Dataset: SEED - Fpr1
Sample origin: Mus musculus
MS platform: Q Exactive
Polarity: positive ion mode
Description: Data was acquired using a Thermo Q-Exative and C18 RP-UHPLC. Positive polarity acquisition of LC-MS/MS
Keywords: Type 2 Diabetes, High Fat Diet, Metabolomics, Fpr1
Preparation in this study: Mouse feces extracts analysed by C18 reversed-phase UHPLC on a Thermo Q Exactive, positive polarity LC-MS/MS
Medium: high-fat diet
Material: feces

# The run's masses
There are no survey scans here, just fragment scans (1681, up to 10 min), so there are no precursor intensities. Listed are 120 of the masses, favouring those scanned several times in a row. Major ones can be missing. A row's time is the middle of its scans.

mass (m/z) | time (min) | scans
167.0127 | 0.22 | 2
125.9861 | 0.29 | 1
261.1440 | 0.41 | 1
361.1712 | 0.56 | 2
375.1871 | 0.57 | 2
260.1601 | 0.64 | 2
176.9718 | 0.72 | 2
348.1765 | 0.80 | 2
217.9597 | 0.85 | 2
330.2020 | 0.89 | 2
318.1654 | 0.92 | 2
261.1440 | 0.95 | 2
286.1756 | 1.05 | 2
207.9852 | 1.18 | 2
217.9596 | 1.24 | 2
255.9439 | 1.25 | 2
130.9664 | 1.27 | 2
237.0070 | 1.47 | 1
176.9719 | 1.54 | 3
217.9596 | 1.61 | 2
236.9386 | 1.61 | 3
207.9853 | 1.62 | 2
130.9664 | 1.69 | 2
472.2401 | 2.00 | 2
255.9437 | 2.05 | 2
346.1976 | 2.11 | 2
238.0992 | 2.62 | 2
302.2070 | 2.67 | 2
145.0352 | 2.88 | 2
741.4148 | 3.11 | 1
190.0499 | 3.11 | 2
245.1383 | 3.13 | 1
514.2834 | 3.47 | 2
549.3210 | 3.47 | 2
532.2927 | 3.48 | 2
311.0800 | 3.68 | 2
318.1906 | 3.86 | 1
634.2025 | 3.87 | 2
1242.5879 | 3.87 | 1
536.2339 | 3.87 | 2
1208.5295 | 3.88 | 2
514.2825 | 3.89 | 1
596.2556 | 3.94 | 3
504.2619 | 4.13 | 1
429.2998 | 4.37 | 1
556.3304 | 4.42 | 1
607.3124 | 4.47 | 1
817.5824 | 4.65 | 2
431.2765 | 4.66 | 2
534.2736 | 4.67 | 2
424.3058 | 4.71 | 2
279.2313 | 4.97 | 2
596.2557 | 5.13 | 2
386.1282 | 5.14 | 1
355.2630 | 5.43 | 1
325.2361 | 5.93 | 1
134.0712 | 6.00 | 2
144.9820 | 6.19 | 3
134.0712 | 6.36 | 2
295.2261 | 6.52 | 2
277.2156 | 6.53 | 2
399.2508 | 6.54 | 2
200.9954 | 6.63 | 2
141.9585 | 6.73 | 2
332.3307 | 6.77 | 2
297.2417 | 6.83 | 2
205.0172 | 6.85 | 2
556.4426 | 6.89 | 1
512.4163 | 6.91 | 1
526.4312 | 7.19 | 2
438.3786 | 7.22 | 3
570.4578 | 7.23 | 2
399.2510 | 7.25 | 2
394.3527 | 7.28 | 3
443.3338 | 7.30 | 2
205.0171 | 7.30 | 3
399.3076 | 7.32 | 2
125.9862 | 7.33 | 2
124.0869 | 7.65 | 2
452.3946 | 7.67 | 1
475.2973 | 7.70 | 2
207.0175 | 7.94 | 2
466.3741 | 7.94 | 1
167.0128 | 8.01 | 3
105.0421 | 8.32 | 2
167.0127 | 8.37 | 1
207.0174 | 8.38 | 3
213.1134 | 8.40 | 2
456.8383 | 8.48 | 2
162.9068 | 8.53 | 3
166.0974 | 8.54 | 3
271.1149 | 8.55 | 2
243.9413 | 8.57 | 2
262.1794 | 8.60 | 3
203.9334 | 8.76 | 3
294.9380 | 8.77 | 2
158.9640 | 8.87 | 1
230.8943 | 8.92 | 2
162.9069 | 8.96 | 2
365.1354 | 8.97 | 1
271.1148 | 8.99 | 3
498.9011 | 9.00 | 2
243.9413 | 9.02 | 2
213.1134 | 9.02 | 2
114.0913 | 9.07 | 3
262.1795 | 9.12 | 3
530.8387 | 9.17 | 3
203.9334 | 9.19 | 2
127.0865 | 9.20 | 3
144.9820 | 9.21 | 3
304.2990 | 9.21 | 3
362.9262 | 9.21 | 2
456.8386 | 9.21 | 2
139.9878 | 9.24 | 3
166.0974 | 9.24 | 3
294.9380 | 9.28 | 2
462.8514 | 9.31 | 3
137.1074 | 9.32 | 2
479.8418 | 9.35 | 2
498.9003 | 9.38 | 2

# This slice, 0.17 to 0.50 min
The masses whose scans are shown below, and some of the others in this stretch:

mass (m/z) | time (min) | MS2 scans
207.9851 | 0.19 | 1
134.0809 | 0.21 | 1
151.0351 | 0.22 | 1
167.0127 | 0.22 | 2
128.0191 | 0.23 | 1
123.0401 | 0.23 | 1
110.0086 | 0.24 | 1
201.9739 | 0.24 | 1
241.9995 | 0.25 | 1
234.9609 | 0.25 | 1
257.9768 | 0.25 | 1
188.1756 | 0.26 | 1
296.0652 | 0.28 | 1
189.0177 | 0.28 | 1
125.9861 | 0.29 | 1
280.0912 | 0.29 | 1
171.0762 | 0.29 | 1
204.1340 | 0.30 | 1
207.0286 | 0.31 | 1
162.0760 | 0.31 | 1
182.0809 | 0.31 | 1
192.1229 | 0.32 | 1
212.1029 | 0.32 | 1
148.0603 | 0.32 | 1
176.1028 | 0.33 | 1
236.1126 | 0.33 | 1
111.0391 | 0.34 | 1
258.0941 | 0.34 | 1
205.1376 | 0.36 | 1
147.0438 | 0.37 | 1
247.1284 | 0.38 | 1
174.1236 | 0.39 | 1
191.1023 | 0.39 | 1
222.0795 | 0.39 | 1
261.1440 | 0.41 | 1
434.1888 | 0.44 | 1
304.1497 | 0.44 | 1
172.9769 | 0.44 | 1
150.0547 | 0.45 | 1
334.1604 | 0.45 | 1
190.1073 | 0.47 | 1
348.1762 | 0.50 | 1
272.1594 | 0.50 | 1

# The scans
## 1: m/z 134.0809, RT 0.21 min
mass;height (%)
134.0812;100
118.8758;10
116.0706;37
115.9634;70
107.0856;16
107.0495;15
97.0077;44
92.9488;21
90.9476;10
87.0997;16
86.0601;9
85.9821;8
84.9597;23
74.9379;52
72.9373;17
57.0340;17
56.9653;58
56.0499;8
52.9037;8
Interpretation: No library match. Formula: undetermined. Mass differences fit H2O to 116.0706. Small ions: 116.0706 C5H10NO2+, 86.0601 C4H8NO+, 57.0340 C3H5O+, 56.0499 C3H6N+.

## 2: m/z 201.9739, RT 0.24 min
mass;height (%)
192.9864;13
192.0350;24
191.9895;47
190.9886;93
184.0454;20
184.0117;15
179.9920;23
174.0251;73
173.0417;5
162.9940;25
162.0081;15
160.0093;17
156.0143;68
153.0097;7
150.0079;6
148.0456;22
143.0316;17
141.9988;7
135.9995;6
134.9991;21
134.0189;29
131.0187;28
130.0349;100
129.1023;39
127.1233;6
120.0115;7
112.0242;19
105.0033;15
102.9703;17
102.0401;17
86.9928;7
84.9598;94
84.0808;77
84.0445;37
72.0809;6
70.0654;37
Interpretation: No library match. Formula: undetermined.

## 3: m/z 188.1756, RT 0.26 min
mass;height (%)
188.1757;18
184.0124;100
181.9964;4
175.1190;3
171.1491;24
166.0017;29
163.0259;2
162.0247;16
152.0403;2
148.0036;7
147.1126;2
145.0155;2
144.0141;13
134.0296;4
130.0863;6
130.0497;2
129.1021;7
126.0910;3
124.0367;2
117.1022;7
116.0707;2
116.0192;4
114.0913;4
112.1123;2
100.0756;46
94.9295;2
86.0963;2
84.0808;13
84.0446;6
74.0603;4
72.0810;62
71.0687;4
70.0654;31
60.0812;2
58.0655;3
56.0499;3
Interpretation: [M+H]+ of C9H21N3O; best candidate, uncertain: N1-Acetylspermidine, CC(=O)NCCCNCCCCN. Confidence 0.62.
Peak formulas, by exact mass: 188.1757 = C9H22N3O+ precursor | 171.1491 = C9H19N2O+ (loss of NH3) | 129.1021 = C6H13N2O+ (loss of C3H9N) | 117.1022 = C5H13N2O+ (loss of C4H9N) | 114.0913 = C6H12NO+ (loss of C3H10N2) | 100.0756 = C5H10NO+ (loss of C4H12N2) | 84.0808 = C5H10N+ | 84.0446 = C4H6NO+ | 74.0603 = C3H8NO+ | 72.0810 = C4H10N+ | 70.0654 = C4H8N+
Structure candidates for C9H21N3O [M+H]+, most likely first: N1-Acetylspermidine, CC(=O)NCCCNCCCCN 0.62 | N8-Acetylspermidine, CC(=O)NCCCCNCCCN 0.05 | something else 0.33

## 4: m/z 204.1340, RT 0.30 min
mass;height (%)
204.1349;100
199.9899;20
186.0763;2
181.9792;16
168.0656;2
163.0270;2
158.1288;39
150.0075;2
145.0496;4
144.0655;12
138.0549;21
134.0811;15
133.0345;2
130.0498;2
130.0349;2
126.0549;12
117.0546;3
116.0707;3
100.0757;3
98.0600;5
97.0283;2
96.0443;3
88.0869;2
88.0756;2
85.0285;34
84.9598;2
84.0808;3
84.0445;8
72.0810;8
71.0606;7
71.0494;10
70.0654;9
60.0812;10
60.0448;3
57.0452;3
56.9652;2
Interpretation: Ion C8H18N3O3+, likely [M+H]+ of C8H17N3O3; structure open. A better scan would help confirm this. Confidence 0.87.
Peak formulas, by exact mass: 204.1349 = C8H18N3O3+ precursor | 158.1288 = C7H16N3O+ (loss of CH2O2) | 144.0655 = C6H10NO3+ (loss of C2H8N2) | 134.0811 = C5H12NO3+ (loss of C3H6N2) | 130.0498 = C5H8NO3+ (loss of C3H10N2) | 126.0549 = C6H8NO2+ | 117.0546 = C5H9O3+ (loss of C3H9N3) | 116.0707 = C5H10NO2+ (loss of C3H8N2O) | 100.0757 = C5H10NO+ | 98.0600 = C5H8NO+ | 97.0283 = C5H5O2+ | 96.0443 = C5H6NO+ | 88.0869 = C3H10N3+ | 88.0756 = C4H10NO+ | 85.0285 = C4H5O2+ | 84.0808 = C5H10N+ | 84.0445 = C4H6NO+ | 72.0810 = C4H10N+ | 71.0606 = C3H7N2+ | 71.0494 = C4H7O+ | 70.0654 = C4H8N+ | 60.0812 = C3H10N+ | 60.0448 = C2H6NO+ | 57.0452 = C2H5N2+
Structure candidates for C8H17N3O3 [M+H]+, most likely first: CN=C(NC)NCCCC(O)C(=O)O (in silico) 0.17 | something else 0.83

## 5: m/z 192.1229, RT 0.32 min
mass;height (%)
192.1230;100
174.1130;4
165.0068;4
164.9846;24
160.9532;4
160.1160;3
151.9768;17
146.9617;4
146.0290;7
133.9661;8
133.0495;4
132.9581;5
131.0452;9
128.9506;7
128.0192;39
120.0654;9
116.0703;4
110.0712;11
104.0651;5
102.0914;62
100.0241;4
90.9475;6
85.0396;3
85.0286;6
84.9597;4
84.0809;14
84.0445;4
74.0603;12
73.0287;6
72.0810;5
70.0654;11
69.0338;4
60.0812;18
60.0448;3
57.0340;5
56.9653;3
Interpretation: Tentative composition C8H18NO4+. Confidence 0.54.
Peak formulas, by exact mass: 192.1230 = C8H18NO4+ precursor | 174.1130 = C8H16NO3+ (loss of H2O) | 133.0495 = C5H9O4+ (loss of C3H9N) | 120.0654 = C4H10NO3+ (loss of C4H8O) | 116.0703 = C5H10NO2+ (loss of C3H8O2) | 102.0914 = C5H12NO+ (loss of C3H6O3) | 85.0286 = C4H5O2+ | 84.0809 = C5H10N+ | 84.0445 = C4H6NO+ | 74.0603 = C3H8NO+ | 73.0287 = C3H5O2+ | 72.0810 = C4H10N+ | 70.0654 = C4H8N+ | 69.0338 = C4H5O+ | 60.0812 = C3H10N+ | 60.0448 = C2H6NO+ | 57.0340 = C3H5O+

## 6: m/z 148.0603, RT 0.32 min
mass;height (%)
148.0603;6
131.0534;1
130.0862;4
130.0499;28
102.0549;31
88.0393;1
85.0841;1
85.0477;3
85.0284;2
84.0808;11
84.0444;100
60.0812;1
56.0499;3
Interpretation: Neutral formula C5H9NO4 ([M+H]+); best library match glutamic acid, SMILES OC(=O)C(N)CCC(=O)O.
Peak formulas, by exact mass: 148.0603 = C5H10NO4+ precursor | 130.0499 = C5H8NO3+ (loss of H2O) | 102.0549 = C4H8NO2+ (loss of CH2O2) | 85.0284 = C4H5O2+ (loss of CH5NO2) | 84.0444 = C4H6NO+ (loss of CH2O2 + H2O) | 56.0499 = C3H6N+ (loss of C2H4O4)

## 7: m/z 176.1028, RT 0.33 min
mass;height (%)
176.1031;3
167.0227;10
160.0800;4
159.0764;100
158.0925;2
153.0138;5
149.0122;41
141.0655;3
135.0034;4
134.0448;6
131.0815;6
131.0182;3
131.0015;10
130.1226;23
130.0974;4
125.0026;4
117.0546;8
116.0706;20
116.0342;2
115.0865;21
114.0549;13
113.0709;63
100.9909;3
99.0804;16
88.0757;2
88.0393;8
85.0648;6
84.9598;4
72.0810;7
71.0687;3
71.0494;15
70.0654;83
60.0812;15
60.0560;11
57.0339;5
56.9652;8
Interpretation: Tentative: Citrulline (C6H13N3O3, [M+H]+), NC(=O)NCCCC(N)C(=O)O, or a close isomer.
Peak formulas, by exact mass: 176.1031 = C6H14N3O3+ precursor | 159.0764 = C6H11N2O3+ (loss of NH3) | 141.0655 = C6H9N2O2+ (loss of H2O + NH3) | 130.0974 = C5H12N3O+ (loss of CH2O2) | 116.0706 = C5H10NO2+ (loss of CH4N2O) | 115.0865 = C5H11N2O+ (loss of CH3NO2) | 114.0549 = C5H8NO2+ (loss of CH6N2O) | 113.0709 = C5H9N2O+ (loss of CH5NO2) | 70.0654 = C4H8N+

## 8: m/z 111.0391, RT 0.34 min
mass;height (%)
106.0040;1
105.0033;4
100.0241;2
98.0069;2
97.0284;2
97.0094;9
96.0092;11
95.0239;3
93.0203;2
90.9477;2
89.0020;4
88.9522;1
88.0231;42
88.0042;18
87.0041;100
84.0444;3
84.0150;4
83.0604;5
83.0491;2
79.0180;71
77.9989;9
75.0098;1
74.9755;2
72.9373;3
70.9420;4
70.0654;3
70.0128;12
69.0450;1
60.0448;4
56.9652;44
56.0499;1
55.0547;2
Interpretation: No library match. Formula: undetermined.

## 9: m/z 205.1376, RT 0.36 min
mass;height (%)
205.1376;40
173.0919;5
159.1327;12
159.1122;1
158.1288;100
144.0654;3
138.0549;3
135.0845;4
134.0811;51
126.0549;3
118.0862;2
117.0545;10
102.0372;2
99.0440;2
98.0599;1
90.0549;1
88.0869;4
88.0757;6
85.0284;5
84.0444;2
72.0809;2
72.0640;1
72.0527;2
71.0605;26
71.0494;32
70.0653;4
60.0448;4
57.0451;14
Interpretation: Ion C8H18N3O3+, likely [M+H]+ of C8H17N3O3; structure open. The selected precursor is its M+1 isotope peak. Confidence 0.90.

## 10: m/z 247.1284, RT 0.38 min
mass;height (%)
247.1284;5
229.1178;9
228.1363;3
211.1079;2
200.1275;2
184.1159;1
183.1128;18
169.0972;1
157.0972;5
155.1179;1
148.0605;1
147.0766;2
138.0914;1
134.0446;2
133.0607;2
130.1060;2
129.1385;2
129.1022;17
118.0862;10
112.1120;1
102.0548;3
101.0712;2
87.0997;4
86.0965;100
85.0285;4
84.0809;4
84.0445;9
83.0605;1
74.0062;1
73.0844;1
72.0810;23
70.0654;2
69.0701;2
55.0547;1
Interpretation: Ion C10H19N2O5+, likely [M+H]+ of C10H18N2O5; structure open. Confidence 0.99.
Peak formulas, by exact mass: 247.1284 = C10H19N2O5+ precursor | 229.1178 = C10H17N2O4+ (loss of H2O) | 183.1128 = C9H15N2O2+ (loss of CH2O2 + H2O) | 157.0972 = C7H13N2O2+ (loss of C3H6O3) | 129.1022 = C6H13N2O+ | 118.0862 = C5H12NO2+ | 86.0965 = C5H12N+ | 84.0445 = C4H6NO+ | 72.0810 = C4H10N+
Structure candidates for C10H18N2O5 [M+H]+, most likely first: Ile-Asp, CCC(C)C(N)C(=O)NC(CC(=O)O)C(=O)O 0.13 | Leu-Asp, CC(C)CC(N)C(=O)NC(CC(=O)O)C(=O)O 0.11 | Asp-Ile, CCC(C)C(NC(=O)C(N)CC(=O)O)C(=O)O 0.07 | something else 0.69

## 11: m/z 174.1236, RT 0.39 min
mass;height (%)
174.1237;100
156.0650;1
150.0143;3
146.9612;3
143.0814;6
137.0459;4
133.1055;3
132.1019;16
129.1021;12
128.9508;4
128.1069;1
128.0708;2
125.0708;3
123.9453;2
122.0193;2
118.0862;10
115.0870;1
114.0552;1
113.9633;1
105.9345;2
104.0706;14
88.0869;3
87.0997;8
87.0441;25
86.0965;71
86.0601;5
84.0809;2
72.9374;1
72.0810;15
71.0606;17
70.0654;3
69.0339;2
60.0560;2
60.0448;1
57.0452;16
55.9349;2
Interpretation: Ion C7H16N3O2+, likely [M+H]+ of C7H15N3O2; structure open. Confidence 0.94.
Peak formulas, by exact mass: 174.1237 = C7H16N3O2+ precursor | 143.0814 = C6H11N2O2+ (loss of CH5N) | 132.1019 = C6H14NO2+ (loss of CH2N2) | 129.1021 = C6H13N2O+ (loss of CH3NO) | 118.0862 = C5H12NO2+ (loss of C2H4N2) | 104.0706 = C4H10NO2+ (loss of C3H6N2) | 88.0869 = C3H10N3+ (loss of C4H6O2) | 87.0441 = C4H7O2+ (loss of C3H9N3) | 86.0965 = C5H12N+ (loss of C2H4N2O2) | 86.0601 = C4H8NO+ (loss of C3H8N2O) | 72.0810 = C4H10N+ | 71.0606 = C3H7N2+ | 70.0654 = C4H8N+ | 57.0452 = C2H5N2+
Structure candidates for C7H15N3O2 [M+H]+, most likely first: CN=C(NC)NCCCC(=O)O (in silico) 0.12 | something else 0.88

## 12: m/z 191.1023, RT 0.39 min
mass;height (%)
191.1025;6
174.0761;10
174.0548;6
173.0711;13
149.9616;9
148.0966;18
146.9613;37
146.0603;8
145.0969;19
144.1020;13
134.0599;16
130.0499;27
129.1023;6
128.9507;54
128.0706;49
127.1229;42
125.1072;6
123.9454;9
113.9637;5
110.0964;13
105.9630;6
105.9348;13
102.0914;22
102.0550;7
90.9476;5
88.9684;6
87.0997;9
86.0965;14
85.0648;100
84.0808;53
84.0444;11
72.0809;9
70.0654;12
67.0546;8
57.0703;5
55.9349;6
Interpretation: The ion is C7H15N2O4+. Confidence 0.94.
Peak formulas, by exact mass: 191.1025 = C7H15N2O4+ precursor | 174.0761 = C7H12NO4+ (loss of NH3) | 148.0966 = C6H14NO3+ (loss of HNCO) | 145.0969 = C6H13N2O2+ (loss of CH2O2) | 130.0499 = C5H8NO3+ (loss of C2H7NO) | 129.1023 = C6H13N2O+ (loss of CH2O3) | 128.0706 = C6H10NO2+ (loss of CH5NO2) | 102.0914 = C5H12NO+ (loss of C2H3NO3) | 102.0550 = C4H8NO2+ (loss of C3H7NO2) | 86.0965 = C5H12N+ | 85.0648 = C5H9O+ | 84.0808 = C5H10N+ | 84.0444 = C4H6NO+ | 72.0809 = C4H10N+ | 70.0654 = C4H8N+ | 67.0546 = C5H7+ | 57.0703 = C4H9+

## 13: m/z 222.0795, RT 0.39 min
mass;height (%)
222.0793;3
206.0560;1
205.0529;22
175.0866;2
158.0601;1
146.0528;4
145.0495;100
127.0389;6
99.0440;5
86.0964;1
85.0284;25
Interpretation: The ion is C8H16NO4S+. Confidence 0.97.
Peak formulas, by exact mass: 222.0793 = C8H16NO4S+ precursor | 205.0529 = C8H13O4S+ (loss of NH3) | 145.0495 = C6H9O4+ (loss of C2H7NS) | 127.0389 = C6H7O3+ | 99.0440 = C5H7O2+ | 85.0284 = C4H5O2+

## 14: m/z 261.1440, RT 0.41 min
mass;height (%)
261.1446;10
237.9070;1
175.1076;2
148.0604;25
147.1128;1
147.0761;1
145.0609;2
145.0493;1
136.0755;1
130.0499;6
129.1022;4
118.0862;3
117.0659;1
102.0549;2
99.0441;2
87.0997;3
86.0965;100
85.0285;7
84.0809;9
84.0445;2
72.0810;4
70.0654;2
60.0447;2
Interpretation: C11H20N2O5, seen as [M+H]+. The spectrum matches Leu-Glu, CC(C)CC(N)C(=O)NC(CCC(=O)O)C(=O)O (MSI level 2). A positional isomer or stereoisomer could give the same spectrum.
Peak formulas, by exact mass: 261.1446 = C11H21N2O5+ precursor | 148.0604 = C5H10NO4+ | 147.1128 = C6H15N2O2+ | 147.0761 = C5H11N2O3+ | 145.0609 = C5H9N2O3+ | 136.0755 = C8H10NO+ | 130.0499 = C5H8NO3+ | 129.1022 = C6H13N2O+ | 118.0862 = C5H12NO2+ | 102.0549 = C4H8NO2+ | 86.0965 = C5H12N+ | 85.0285 = C4H5O2+ | 84.0809 = C5H10N+ | 84.0445 = C4H6NO+ | 72.0810 = C4H10N+ | 70.0654 = C4H8N+ | 60.0447 = C2H6NO+

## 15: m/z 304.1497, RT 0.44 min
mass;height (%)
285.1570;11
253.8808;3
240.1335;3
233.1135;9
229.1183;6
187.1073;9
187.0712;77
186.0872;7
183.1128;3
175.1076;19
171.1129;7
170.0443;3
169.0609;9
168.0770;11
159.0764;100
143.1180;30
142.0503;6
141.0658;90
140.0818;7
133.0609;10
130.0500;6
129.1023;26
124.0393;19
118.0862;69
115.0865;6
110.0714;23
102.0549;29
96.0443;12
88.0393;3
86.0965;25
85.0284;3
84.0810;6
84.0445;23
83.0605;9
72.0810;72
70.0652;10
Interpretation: Ion C12H22N3O6+, likely [M+H]+ of C12H21N3O6; structure open. Confidence 0.99.
Peak formulas, by exact mass: 233.1135 = C9H17N2O5+ (loss of C3H5NO) | 229.1183 = C10H17N2O4+ (loss of C2H5NO2) | 187.1073 = C8H15N2O3+ | 187.0712 = C7H11N2O4+ | 186.0872 = C7H12N3O3+ | 175.1076 = C7H15N2O3+ | 171.1129 = C8H15N2O2+ | 169.0609 = C7H9N2O3+ | 168.0770 = C7H10N3O2+ | 159.0764 = C6H11N2O3+ | 143.1180 = C7H15N2O+ | 142.0503 = C6H8NO3+ | 141.0658 = C6H9N2O2+ | 140.0818 = C6H10N3O+ | 133.0609 = C4H9N2O3+ | 130.0500 = C5H8NO3+ | 129.1023 = C6H13N2O+ | 124.0393 = C6H6NO2+ | 118.0862 = C5H12NO2+ | 115.0865 = C5H11N2O+ | 110.0714 = C5H8N3+ | 102.0549 = C4H8NO2+ | 96.0443 = C5H6NO+ | 86.0965 = C5H12N+ | 84.0810 = C5H10N+ | 84.0445 = C4H6NO+ | 83.0605 = C4H7N2+ | 72.0810 = C4H10N+ | 70.0652 = C4H8N+

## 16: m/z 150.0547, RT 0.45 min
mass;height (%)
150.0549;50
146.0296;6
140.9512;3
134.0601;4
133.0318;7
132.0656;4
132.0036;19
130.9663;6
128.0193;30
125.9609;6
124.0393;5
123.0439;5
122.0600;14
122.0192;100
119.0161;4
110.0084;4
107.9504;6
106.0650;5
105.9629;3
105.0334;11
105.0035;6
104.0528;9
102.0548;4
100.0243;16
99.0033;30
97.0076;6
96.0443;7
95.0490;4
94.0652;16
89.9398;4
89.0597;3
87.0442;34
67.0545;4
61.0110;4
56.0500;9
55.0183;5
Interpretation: The ion is C8H8NO2+.

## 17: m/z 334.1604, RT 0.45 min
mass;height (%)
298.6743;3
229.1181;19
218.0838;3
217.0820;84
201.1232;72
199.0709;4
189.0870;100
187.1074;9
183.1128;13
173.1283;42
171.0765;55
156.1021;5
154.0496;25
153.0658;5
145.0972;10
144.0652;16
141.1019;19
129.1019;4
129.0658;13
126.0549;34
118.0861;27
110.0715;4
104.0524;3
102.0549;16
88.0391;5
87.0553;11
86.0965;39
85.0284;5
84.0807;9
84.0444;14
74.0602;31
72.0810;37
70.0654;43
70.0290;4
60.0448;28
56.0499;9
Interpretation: [M+H]+ of C13H23N3O7; a weak lead is Ser-Glu-Val, CC(C)C(NC(=O)C(CCC(=O)O)NC(=O)C(N)CO)C(=O)O or something close to it. Confidence 0.50.
Peak formulas, by exact mass: 229.1181 = C10H17N2O4+ | 217.0820 = C8H13N2O5+ | 201.1232 = C9H17N2O3+ | 189.0870 = C7H13N2O4+ | 187.1074 = C8H15N2O3+ | 183.1128 = C9H15N2O2+ | 173.1283 = C8H17N2O2+ | 171.0765 = C7H11N2O3+ | 156.1021 = C8H14NO2+ | 154.0496 = C7H8NO3+ | 153.0658 = C7H9N2O2+ | 145.0972 = C6H13N2O2+ | 144.0652 = C6H10NO3+ | 141.1019 = C7H13N2O+ | 129.1019 = C6H13N2O+ | 129.0658 = C5H9N2O2+ | 126.0549 = C6H8NO2+ | 118.0861 = C5H12NO2+ | 110.0715 = C5H8N3+ | 102.0549 = C4H8NO2+ | 88.0391 = C3H6NO2+ | 87.0553 = C3H7N2O+ | 86.0965 = C5H12N+ | 85.0284 = C4H5O2+ | 84.0807 = C5H10N+ | 84.0444 = C4H6NO+ | 74.0602 = C3H8NO+ | 72.0810 = C4H10N+ | 70.0654 = C4H8N+ | 60.0448 = C2H6NO+ | 56.0499 = C3H6N+
Structure candidates for C13H23N3O7 [M+H]+, most likely first: Ser-Glu-Val, CC(C)C(NC(=O)C(CCC(=O)O)NC(=O)C(N)CO)C(=O)O 0.23 | Asp-Thr-Val, CC(C)C(NC(=O)C(NC(=O)C(N)CC(=O)O)C(C)O)C(=O)O 0.04 | something else 0.73

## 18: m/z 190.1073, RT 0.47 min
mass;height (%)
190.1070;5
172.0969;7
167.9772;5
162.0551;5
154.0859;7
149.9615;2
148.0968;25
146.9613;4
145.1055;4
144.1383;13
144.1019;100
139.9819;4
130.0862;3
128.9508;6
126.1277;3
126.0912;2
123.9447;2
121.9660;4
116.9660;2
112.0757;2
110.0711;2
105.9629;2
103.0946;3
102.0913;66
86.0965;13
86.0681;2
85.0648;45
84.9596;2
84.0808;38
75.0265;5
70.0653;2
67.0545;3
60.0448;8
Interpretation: The ion is C8H16NO4+. Confidence 1.00.
Peak formulas, by exact mass: 190.1070 = C8H16NO4+ precursor | 172.0969 = C8H14NO3+ (loss of H2O) | 154.0859 = C8H12NO2+ (loss of 2 H2O) | 148.0968 = C6H14NO3+ (loss of C2H2O) | 144.1019 = C7H14NO2+ (loss of CH2O2) | 102.0913 = C5H12NO+ (loss of C3H4O3) | 86.0965 = C5H12N+ | 85.0648 = C5H9O+ | 84.0808 = C5H10N+ | 60.0448 = C2H6NO+

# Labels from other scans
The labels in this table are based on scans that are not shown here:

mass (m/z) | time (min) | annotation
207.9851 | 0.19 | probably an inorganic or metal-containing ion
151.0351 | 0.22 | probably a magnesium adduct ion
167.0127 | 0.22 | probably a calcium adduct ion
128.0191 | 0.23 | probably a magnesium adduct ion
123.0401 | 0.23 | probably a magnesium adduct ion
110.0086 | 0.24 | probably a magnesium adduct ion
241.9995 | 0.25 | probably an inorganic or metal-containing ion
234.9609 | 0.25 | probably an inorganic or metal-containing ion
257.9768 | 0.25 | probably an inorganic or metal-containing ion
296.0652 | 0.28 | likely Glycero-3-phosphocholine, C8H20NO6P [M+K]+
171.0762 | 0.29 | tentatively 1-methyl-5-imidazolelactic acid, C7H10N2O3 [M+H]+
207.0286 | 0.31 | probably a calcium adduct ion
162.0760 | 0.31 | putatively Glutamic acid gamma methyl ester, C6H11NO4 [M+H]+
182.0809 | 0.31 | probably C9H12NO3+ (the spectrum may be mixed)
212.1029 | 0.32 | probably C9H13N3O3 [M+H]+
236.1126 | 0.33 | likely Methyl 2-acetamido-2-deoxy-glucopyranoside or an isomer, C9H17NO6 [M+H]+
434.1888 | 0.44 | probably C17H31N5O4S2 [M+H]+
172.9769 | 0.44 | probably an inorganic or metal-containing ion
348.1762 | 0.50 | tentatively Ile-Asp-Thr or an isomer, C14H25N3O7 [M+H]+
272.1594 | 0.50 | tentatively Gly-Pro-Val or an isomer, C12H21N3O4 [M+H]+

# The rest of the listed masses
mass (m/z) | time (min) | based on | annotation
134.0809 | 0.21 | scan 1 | unknown
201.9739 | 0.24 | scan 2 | unknown
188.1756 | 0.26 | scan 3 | tentatively N1-Acetylspermidine, C9H21N3O [M+H]+
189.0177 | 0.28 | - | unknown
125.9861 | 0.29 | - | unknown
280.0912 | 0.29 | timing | probably [M+Na]+ of the molecule that gives 296.0652 (likely Glycero-3-phosphocholine)
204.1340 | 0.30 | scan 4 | probably C8H17N3O3 [M+H]+
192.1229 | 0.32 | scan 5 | tentatively C8H18NO4+
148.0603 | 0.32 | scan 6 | putatively glutamic acid, C5H9NO4 [M+H]+
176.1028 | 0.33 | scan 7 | tentatively Citrulline or an isomer, C6H13N3O3 [M+H]+
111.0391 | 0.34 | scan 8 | unknown
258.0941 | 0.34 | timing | probably [M+Na]+ of the molecule that gives 236.1126 (likely Methyl 2-acetamido-2-deoxy-glucopyranoside or an isomer)
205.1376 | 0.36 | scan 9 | perhaps an isotope peak of C8H18N3O3+
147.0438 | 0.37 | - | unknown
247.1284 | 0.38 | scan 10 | probably C10H18N2O5 [M+H]+
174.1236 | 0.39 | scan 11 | probably C7H15N3O2 [M+H]+
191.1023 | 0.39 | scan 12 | C7H15N2O4+
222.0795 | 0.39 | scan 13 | C8H16NO4S+
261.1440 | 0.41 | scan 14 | putatively Leu-Glu or an isomer, C11H20N2O5 [M+H]+
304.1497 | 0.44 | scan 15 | probably C12H21N3O6 [M+H]+
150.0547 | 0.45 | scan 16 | probably C8H8NO2+
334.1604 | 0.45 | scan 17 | tentatively Ser-Glu-Val or an isomer, C13H23N3O7 [M+H]+
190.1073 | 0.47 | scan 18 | C8H16NO4+

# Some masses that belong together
- At 0.28 min, 2 masses probably come from one molecule, likely Glycero-3-phosphocholine (C8H20NO6P): 296.0652 [M+K]+ and 280.0912 [M+Na]+.
- At 0.33 min, 2 masses probably come from one molecule, likely Methyl 2-acetamido-2-deoxy-glucopyranoside or an isomer (C9H17NO6): 236.1126 [M+H]+ and 258.0941 [M+Na]+.